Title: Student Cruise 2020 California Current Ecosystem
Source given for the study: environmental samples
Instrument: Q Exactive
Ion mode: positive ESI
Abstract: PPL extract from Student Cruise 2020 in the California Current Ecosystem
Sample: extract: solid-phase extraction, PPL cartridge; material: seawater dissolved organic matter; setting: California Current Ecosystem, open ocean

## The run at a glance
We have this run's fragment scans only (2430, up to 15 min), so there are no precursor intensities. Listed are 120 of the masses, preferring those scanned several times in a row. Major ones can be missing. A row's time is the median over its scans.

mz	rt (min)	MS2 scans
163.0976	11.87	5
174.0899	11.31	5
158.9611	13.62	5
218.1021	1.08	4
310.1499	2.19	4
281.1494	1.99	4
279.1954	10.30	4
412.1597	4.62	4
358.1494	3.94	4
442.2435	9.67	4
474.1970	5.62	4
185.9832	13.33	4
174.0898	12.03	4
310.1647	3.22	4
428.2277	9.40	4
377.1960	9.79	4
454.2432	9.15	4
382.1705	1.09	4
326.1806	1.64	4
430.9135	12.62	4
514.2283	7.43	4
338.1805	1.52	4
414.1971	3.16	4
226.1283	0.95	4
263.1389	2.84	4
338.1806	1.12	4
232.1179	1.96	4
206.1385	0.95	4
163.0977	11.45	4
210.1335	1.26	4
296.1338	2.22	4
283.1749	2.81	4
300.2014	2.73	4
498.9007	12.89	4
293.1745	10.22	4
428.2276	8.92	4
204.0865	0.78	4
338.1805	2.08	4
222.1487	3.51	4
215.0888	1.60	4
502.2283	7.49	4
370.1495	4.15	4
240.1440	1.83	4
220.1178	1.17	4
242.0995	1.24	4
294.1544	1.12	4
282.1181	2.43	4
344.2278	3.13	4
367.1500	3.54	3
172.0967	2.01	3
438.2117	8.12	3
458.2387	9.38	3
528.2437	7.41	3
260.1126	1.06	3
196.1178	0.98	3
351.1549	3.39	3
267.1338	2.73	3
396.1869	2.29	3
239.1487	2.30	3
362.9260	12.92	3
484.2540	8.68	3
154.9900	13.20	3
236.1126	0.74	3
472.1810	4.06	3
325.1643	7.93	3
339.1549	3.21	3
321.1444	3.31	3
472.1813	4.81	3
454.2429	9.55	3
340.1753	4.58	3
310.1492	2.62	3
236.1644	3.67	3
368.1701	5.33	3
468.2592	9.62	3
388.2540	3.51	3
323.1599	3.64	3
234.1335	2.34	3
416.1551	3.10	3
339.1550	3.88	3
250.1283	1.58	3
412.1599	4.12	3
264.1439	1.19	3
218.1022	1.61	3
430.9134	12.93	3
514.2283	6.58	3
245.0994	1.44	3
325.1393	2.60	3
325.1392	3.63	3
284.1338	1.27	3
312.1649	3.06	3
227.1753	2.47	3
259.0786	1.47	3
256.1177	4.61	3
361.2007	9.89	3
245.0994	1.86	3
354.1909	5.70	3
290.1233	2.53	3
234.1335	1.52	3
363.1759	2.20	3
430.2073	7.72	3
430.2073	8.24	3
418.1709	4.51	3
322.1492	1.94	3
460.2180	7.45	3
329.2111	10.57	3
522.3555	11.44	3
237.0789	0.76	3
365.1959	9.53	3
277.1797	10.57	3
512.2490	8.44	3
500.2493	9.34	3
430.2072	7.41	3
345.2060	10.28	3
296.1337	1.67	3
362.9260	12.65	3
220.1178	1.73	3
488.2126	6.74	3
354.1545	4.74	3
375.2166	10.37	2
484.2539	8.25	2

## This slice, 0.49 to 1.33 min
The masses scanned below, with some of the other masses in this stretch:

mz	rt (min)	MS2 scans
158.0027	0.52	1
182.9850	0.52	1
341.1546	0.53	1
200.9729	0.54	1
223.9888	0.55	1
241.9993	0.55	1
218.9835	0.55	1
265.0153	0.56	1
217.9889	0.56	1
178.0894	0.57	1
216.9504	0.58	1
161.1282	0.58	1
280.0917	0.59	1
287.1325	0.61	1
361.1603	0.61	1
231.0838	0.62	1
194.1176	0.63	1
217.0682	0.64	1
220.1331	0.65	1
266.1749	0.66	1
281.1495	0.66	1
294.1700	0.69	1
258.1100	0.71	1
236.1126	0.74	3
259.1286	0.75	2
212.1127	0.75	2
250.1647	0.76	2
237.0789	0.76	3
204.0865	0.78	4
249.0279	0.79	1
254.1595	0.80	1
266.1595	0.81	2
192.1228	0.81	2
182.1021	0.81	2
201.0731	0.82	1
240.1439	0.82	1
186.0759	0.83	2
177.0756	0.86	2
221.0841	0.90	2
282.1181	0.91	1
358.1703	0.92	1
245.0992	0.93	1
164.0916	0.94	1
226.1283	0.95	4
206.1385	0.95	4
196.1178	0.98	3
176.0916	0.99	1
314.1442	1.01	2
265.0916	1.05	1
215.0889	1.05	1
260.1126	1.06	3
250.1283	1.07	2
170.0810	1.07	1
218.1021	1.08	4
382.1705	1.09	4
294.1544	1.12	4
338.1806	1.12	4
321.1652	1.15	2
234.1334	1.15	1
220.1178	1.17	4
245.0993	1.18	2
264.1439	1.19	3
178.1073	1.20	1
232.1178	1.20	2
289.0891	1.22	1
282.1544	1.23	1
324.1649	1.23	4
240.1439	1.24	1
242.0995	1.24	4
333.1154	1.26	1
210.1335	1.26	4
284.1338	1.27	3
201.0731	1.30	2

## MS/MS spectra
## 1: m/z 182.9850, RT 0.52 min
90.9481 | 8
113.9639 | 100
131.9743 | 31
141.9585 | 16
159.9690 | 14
Reads as inorganic or metal-containing ion.

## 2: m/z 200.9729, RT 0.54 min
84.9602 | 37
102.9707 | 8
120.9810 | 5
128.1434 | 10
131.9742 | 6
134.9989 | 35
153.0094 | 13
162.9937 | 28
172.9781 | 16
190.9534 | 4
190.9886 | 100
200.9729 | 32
Likely calcium adduct ion: CaC8H3NO3+.

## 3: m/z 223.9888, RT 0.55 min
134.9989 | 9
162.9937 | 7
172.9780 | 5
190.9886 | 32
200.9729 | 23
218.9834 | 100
Reads as metal adduct ion.

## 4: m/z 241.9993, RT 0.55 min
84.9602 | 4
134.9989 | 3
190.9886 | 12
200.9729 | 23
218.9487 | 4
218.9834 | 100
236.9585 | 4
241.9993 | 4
Reads as inorganic or metal-containing ion.

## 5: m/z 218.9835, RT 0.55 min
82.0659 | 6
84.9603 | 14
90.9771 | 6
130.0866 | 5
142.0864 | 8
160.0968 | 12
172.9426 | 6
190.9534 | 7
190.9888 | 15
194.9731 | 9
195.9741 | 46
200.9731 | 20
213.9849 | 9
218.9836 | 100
Reads as inorganic or metal-containing ion.

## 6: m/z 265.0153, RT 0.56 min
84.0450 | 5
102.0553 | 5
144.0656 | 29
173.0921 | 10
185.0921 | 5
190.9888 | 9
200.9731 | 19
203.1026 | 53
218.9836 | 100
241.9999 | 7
Unknown.

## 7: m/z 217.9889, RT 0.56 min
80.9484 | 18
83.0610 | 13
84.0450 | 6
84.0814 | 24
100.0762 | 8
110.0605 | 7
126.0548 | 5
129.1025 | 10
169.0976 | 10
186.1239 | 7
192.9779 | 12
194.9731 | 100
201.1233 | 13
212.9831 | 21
Reads as inorganic or metal-containing ion. This scan alone may not settle the call.

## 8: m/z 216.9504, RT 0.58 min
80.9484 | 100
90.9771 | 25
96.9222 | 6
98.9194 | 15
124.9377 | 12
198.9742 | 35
Reads as inorganic or metal-containing ion.

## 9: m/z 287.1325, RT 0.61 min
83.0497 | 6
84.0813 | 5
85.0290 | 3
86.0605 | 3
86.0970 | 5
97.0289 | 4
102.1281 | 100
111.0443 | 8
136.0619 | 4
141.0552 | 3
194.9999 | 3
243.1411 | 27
Low-mass fragments fit 111.0443 C6H7O2+, 83.0497 C5H7O+.

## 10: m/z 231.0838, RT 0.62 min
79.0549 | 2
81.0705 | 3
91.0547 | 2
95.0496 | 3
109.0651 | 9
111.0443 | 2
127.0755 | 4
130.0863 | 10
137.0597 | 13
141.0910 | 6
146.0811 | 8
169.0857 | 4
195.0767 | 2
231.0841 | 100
Low-mass fragments fit 95.0496 C6H7O+, 91.0547 C7H7+, 81.0705 C6H9+, 79.0549 C6H7+.

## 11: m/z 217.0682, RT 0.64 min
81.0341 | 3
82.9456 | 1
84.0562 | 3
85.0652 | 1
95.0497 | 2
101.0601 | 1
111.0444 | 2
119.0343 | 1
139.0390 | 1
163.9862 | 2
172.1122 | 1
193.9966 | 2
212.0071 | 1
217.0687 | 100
Ion formula C7H14NaO6+; adduct and structure open. This ion alone may not settle the call.

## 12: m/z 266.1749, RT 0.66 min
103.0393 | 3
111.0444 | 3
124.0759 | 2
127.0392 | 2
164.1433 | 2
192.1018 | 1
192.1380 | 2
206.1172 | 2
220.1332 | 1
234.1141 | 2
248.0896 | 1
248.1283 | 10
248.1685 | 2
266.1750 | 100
Tentative composition C15H24NO3+.
Fragment ions: 103.0393 = C4H7O3+ loss of C11H17N; 111.0444 = C6H7O2+ loss of C9H17NO; 124.0759 = C7H10NO+ loss of C8H14O2; 127.0392 = C6H7O3+ loss of C9H17N; 164.1433 = C11H18N+ loss of C4H6O3; 192.1018 = C11H14NO2+ loss of C4H10O; 192.1380 = C12H18NO+ loss of C3H6O2; 206.1172 = C12H16NO2+ loss of C3H8O; 220.1332 = C13H18NO2+ loss of C2H6O; 266.1750 = C15H24NO3+ (precursor)

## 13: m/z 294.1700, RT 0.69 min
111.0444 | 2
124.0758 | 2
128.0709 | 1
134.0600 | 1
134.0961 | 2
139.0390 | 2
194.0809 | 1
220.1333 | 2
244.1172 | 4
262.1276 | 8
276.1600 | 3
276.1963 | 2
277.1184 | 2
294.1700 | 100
Tentative composition C16H24NO4+.
Fragment ions: 111.0444 = C6H7O2+ loss of C10H17NO2; 124.0758 = C7H10NO+ loss of C9H14O3; 128.0709 = C6H10NO2+ loss of C10H14O2; 134.0600 = C8H8NO+ loss of C8H16O3; 134.0961 = C9H12N+ loss of C7H12O4; 139.0390 = C7H7O3+ loss of C9H17NO; 194.0809 = C10H12NO3+ loss of C6H12O; 220.1333 = C13H18NO2+ loss of C3H6O2; 276.1600 = C16H22NO3+ loss of H2O; 294.1700 = C16H24NO4+ (precursor)

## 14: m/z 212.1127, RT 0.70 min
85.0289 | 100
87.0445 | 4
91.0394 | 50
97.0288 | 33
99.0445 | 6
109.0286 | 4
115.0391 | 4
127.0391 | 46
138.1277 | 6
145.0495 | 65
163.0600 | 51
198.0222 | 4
Tentatively Methyl beta-galactoside, COC1OC(CO)C(O)C(O)C1O or a related isomer (C7H14O6, [M+NH4]+). Class: Organooxygen compounds.
Fragment ions: 85.0289 = C4H5O2+; 91.0394 = C3H7O3+ loss of C4H11NO3; 97.0288 = C5H5O2+; 99.0445 = C5H7O2+; 127.0391 = C6H7O3+; 145.0495 = C6H9O4+; 163.0600 = C6H11O5+

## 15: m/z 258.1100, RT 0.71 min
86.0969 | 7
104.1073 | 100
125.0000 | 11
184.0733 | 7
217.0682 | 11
Ranked ion formulas (unconfirmed): C8H21NO6P+, score 0.52; C10H21KNO4+, score 0.16. Assuming C8H21NO6P+: assigned product ions: 184.0733 C5H15NO4P+, 125.0000 C2H6O4P+, 104.1073 C5H14NO+, 86.0969 C5H12N+. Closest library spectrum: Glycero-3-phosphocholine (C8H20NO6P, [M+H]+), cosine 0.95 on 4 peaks; too weak to name it.

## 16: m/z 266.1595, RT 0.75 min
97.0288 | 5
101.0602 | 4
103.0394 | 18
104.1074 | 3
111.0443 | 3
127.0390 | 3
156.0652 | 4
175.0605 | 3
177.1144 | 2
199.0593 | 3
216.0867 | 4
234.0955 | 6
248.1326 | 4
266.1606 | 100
Tentative composition C11H24NO6+.
Fragment ions: 97.0288 = C5H5O2+; 101.0602 = C5H9O2+ loss of C6H15NO4; 103.0394 = C4H7O3+ loss of C7H17NO3; 104.1074 = C5H14NO+ loss of C6H10O5; 111.0443 = C6H7O2+; 127.0390 = C6H7O3+; 177.1144 = C11H15NO+•; 266.1606 = C11H24NO6+ (precursor)

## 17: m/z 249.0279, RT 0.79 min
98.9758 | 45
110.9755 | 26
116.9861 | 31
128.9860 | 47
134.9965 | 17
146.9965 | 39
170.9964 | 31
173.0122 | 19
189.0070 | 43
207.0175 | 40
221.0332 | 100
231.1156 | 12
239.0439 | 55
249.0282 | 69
Likely calcium adduct ion: CaC7H13O7+.

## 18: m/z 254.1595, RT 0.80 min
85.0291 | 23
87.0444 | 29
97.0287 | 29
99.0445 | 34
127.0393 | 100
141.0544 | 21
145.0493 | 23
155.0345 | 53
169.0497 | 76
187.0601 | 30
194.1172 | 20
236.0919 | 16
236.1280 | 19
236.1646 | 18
Tentative composition C10H24NO6+. This spectrum alone may not be enough to confirm it.

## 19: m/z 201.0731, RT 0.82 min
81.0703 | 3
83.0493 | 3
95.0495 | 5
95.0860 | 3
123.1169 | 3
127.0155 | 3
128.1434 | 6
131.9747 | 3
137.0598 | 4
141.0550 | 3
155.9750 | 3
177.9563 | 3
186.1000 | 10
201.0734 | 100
Tentative composition C7H14NaO5+. This scan alone may not settle the call.

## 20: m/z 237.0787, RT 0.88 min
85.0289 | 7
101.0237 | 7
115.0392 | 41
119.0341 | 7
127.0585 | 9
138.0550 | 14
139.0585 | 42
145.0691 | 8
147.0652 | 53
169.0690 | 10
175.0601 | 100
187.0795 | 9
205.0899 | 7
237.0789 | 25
Ranked ion formulas (unconfirmed): C9H17O5S+, score 0.80. Top candidate: [M+H]+ of C9H16O5S. Assuming C9H17O5S+: fragments: 175.0601 C7H11O5+, 147.0652 C6H11O4+, 145.0691 C7H13OS+, 139.0585 C8H11S+, 127.0585 C7H11S+, 119.0341 C4H7O4+, 115.0392 C5H7O3+, 101.0237 C4H5O3+, 85.0289 C4H5O2+.

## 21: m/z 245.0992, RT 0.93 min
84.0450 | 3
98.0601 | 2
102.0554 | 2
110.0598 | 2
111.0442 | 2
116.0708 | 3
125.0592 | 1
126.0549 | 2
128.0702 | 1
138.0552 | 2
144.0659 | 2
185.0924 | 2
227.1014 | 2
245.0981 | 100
Low-mass fragments fit 138.0552 C7H8NO2+, 116.0708 C5H10NO2+, 98.0601 C5H8NO+.

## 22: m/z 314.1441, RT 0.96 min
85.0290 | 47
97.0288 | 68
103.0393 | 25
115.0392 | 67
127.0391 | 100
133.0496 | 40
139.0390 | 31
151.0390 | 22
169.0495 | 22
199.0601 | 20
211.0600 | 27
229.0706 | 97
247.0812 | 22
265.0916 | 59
Tentatively COC(=O)C1(OC)CC(O)C(O)C(C(O)C(O)CO)O1 or a related isomer (C11H20O9, [M+NH4]+). Class: Organooxygen compounds.
Fragment ions: 85.0290 = C4H5O2+; 97.0288 = C5H5O2+; 103.0393 = C4H7O3+; 115.0392 = C5H7O3+; 127.0391 = C6H7O3+; 133.0496 = C5H9O4+ loss of C6H15NO5; 139.0390 = C7H7O3+; 151.0390 = C8H7O3+; 169.0495 = C8H9O4+; 199.0601 = C9H11O5+; 211.0600 = C10H11O5+; 229.0706 = C10H13O6+; 247.0812 = C10H15O7+; 265.0916 = C10H17O8+
Structure candidates for C11H20O9 [M+NH4]+, most likely first: COC(=O)C1(OC)CC(O)C(O)C(C(O)C(O)CO)O1 (20%); none of these (80%)

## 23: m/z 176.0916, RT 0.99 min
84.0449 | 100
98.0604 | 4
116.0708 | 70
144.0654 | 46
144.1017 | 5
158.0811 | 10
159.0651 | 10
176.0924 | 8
Tentatively dimethyl 2-aminopentanedioate, COC(=O)CCC(N)C(=O)OC (C7H13NO4, [M+H]+).
Fragment ions: 84.0449 = C4H6NO+ loss of C3H8O3; 98.0604 = C5H8NO+ loss of C2H6O3; 116.0708 = C5H10NO2+ loss of C2H4O2; 144.0654 = C6H10NO3+ loss of CH4O; 158.0811 = C7H12NO3+ loss of H2O; 159.0651 = C7H11O4+ loss of NH3; 176.0924 = C7H14NO4+ (precursor)
Structure candidates for C7H13NO4 [M+H]+, most likely first: dimethyl 2-aminopentanedioate, COC(=O)CCC(N)C(=O)OC (70%); none of these (30%)

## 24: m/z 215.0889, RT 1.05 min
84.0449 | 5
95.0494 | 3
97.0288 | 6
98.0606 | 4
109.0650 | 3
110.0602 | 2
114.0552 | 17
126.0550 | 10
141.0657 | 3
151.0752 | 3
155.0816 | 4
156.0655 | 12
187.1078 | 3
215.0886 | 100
Tentative composition C8H16NaO5+. This scan alone may not settle the call.

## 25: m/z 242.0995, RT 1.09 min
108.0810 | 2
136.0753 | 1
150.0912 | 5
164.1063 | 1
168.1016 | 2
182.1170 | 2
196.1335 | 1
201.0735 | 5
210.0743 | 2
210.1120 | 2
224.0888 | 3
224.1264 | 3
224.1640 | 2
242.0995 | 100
Tentative composition C9H17NNaO5+. This scan alone may not settle the call.
Fragment ions: 108.0810 = C7H10N+; 136.0753 = C8H10NO+; 150.0912 = C9H12NO+; 168.1016 = C9H14NO2+; 201.0735 = C7H14NaO5+ loss of C2H3N; 210.0743 = C8H13NNaO4+ loss of CH4O; 242.0995 = C9H17NNaO5+ (precursor)

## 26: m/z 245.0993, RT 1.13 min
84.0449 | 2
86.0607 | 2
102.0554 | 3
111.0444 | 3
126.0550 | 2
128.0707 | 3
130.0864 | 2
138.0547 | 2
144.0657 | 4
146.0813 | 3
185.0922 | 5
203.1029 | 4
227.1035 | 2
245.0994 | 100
Tentative composition C9H18NaO6+. This ion alone may not settle the call.

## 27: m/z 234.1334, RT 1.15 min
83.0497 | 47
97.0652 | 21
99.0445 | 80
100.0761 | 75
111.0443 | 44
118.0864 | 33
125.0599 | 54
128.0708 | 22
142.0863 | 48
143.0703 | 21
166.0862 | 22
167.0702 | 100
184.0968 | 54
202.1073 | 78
Tentatively N-(4-hydroxy-2,5-dimethoxy-6-methyloxan-3-yl)acetamide, COC1OC(C)C(OC)C(O)C1NC(C)=O or a related isomer (C10H19NO5, [M+H]+). Class: Organooxygen compounds.
Fragment ions: 83.0497 = C5H7O+ loss of C5H13NO4; 97.0652 = C6H9O+ loss of C4H11NO4; 99.0445 = C5H7O2+ loss of C5H13NO3; 100.0761 = C5H10NO+ loss of C5H10O4; 111.0443 = C6H7O2+; 118.0864 = C5H12NO2+ loss of C5H8O3; 125.0599 = C7H9O2+; 128.0708 = C6H10NO2+ loss of C4H10O3; 142.0863 = C7H12NO2+ loss of C3H8O3; 143.0703 = C7H11O3+ loss of C3H9NO2; 166.0862 = C9H12NO2+; 167.0702 = C9H11O3+; 184.0968 = C9H14NO3+; 202.1073 = C9H16NO4+ loss of CH4O

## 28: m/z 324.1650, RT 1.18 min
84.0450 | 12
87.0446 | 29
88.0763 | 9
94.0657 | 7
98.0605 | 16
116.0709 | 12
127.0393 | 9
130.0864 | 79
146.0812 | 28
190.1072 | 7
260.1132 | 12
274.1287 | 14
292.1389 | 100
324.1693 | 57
Losses from the precursor: CH4O to 292.1389. Ranked ion formulas (unconfirmed): C13H26NO8+, score 0.89. Assuming C13H26NO8+: fragment formulas: 292.1389 C12H22NO7+, 274.1287 C12H20NO6+, 260.1132 C11H18NO6+, 190.1072 C8H16NO4+, 127.0393 C6H7O3+, 87.0446 C4H7O2+.

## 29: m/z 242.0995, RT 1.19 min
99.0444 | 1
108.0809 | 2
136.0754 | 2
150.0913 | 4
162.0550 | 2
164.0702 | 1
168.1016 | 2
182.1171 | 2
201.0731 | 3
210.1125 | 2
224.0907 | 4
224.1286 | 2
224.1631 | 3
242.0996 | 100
Tentative composition C9H17NNaO5+. This scan alone may not settle the call.
Fragment ions: 99.0444 = C5H7O2+ loss of C4H10NNaO3; 108.0809 = C7H10N+; 136.0754 = C8H10NO+; 150.0913 = C9H12NO+; 164.0702 = C9H10NO2+; 168.1016 = C9H14NO2+; 201.0731 = C7H14NaO5+ loss of C2H3N; 224.0907 = C9H15NNaO4+ loss of H2O; 242.0996 = C9H17NNaO5+ (precursor)

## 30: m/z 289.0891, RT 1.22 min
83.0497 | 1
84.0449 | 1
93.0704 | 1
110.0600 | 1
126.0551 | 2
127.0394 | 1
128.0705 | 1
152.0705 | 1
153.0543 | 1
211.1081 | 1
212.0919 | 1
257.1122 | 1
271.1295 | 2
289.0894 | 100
Ion formula C10H18NaO8+; adduct and structure open. This ion alone may not settle the call.

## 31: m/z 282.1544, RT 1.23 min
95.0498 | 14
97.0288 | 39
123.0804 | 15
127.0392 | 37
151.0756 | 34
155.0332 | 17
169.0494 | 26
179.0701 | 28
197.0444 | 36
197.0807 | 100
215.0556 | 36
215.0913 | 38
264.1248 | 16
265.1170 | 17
Tentative composition C11H24NO7+.
Fragment ions: 95.0498 = C6H7O+; 97.0288 = C5H5O2+; 123.0804 = C8H11O+; 127.0392 = C6H7O3+; 151.0756 = C9H11O2+; 169.0494 = C8H9O4+; 179.0701 = C10H11O3+; 197.0807 = C10H13O4+; 215.0913 = C10H15O5+

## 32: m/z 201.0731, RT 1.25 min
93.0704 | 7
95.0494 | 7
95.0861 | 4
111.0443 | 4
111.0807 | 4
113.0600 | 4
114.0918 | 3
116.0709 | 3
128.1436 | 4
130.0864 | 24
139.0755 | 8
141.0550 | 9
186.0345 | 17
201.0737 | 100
Likely formula C7H14O5 ([M+Na]+, ion C7H14NaO5+).

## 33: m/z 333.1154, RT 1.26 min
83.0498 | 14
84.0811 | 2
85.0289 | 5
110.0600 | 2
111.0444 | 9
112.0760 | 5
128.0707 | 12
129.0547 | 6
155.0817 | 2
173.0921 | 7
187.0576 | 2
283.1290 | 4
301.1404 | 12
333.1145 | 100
Losses from the precursor: C6H10O4 to 187.0576. Low-mass fragments fit 173.0921 C7H13N2O3+, 155.0817 C7H11N2O2+, 129.0547 C6H9O3+, 128.0707 C6H10NO2+, 112.0760 C6H10NO+, 111.0444 C6H7O2+, 110.0600 C6H8NO+, 85.0289 C4H5O2+, 84.0811 C5H10N+, 83.0498 C5H7O+.

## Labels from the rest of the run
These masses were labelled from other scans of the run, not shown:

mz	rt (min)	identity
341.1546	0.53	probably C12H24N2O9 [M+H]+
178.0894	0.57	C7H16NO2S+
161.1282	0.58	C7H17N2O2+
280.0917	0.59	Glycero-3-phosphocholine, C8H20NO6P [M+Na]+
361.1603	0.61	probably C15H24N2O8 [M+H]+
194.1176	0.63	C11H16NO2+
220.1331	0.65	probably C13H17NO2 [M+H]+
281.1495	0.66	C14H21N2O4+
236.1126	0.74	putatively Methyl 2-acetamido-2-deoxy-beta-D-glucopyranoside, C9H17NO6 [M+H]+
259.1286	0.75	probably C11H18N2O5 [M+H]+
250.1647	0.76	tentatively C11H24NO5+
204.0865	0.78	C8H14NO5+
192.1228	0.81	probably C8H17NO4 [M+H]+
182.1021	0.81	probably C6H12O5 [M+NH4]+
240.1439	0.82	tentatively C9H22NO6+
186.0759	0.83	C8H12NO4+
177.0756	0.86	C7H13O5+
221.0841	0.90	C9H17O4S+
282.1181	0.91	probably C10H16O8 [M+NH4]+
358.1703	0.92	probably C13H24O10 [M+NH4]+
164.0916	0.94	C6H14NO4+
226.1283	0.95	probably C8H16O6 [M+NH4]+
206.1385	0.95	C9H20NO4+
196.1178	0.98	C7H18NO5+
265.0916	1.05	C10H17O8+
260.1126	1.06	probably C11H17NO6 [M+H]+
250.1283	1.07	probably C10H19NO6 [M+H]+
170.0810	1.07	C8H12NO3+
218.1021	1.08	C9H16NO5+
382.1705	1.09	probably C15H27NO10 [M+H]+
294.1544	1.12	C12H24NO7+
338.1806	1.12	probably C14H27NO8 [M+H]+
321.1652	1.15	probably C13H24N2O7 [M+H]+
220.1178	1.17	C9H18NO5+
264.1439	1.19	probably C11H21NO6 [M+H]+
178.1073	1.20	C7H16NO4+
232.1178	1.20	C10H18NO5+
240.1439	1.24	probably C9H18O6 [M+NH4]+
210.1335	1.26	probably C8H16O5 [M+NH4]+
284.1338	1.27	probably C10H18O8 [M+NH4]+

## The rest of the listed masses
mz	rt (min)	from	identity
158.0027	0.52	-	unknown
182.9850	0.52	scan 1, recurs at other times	probably an inorganic or metal-containing ion (perhaps background, or a peak's tail)
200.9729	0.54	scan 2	probably a calcium adduct ion
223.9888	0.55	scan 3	probably a metal adduct ion
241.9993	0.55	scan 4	probably an inorganic or metal-containing ion
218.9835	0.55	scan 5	probably an inorganic or metal-containing ion
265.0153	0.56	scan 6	unknown
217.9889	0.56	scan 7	probably an inorganic or metal-containing ion
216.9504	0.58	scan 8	probably an inorganic or metal-containing ion
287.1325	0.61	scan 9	unknown
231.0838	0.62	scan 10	unknown
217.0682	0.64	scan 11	probably C7H14NaO6+
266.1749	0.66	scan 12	tentatively C15H24NO3+
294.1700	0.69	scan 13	tentatively C16H24NO4+
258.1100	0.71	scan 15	unknown
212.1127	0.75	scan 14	tentatively Methyl beta-galactoside or an isomer, C7H14O6 [M+NH4]+
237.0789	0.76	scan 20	unknown
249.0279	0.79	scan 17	probably a calcium adduct ion
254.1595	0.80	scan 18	tentatively C10H24NO6+
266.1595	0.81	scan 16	tentatively C11H24NO6+
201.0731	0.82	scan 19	tentatively C7H14NaO5+
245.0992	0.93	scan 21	unknown
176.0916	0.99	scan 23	tentatively dimethyl 2-aminopentanedioate, C7H13NO4 [M+H]+
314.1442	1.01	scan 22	tentatively COC(=O)C1(OC)CC(O)C(O)C(C(O)C(O)CO)O1 or an isomer, C11H20O9 [M+NH4]+
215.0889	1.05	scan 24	tentatively C8H16NaO5+
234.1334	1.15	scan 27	tentatively N-(4-hydroxy-2,5-dimethoxy-6-methyloxan-3-yl)acetamide or an isomer, C10H19NO5 [M+H]+
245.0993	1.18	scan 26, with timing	probably [M+Na]+ of the molecule that gives 240.1439 (C9H18O6)
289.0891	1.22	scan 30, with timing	probably [M+Na]+ of the molecule that gives 284.1338 (C10H18O8)
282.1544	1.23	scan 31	tentatively C11H24NO7+
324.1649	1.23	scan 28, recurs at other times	unknown (perhaps background, or a peak's tail)
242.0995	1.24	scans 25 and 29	tentatively C9H17NNaO5+
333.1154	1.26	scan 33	unknown
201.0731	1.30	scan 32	probably C7H14O5 [M+Na]+

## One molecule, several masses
- At 1.24 min, 2 masses probably come from one molecule, C9H18O6: 240.1439 [M+NH4]+ and 245.0993 [M+Na]+.
- At 1.27 min, 2 masses probably come from one molecule, C10H18O8: 284.1338 [M+NH4]+ and 289.0891 [M+Na]+.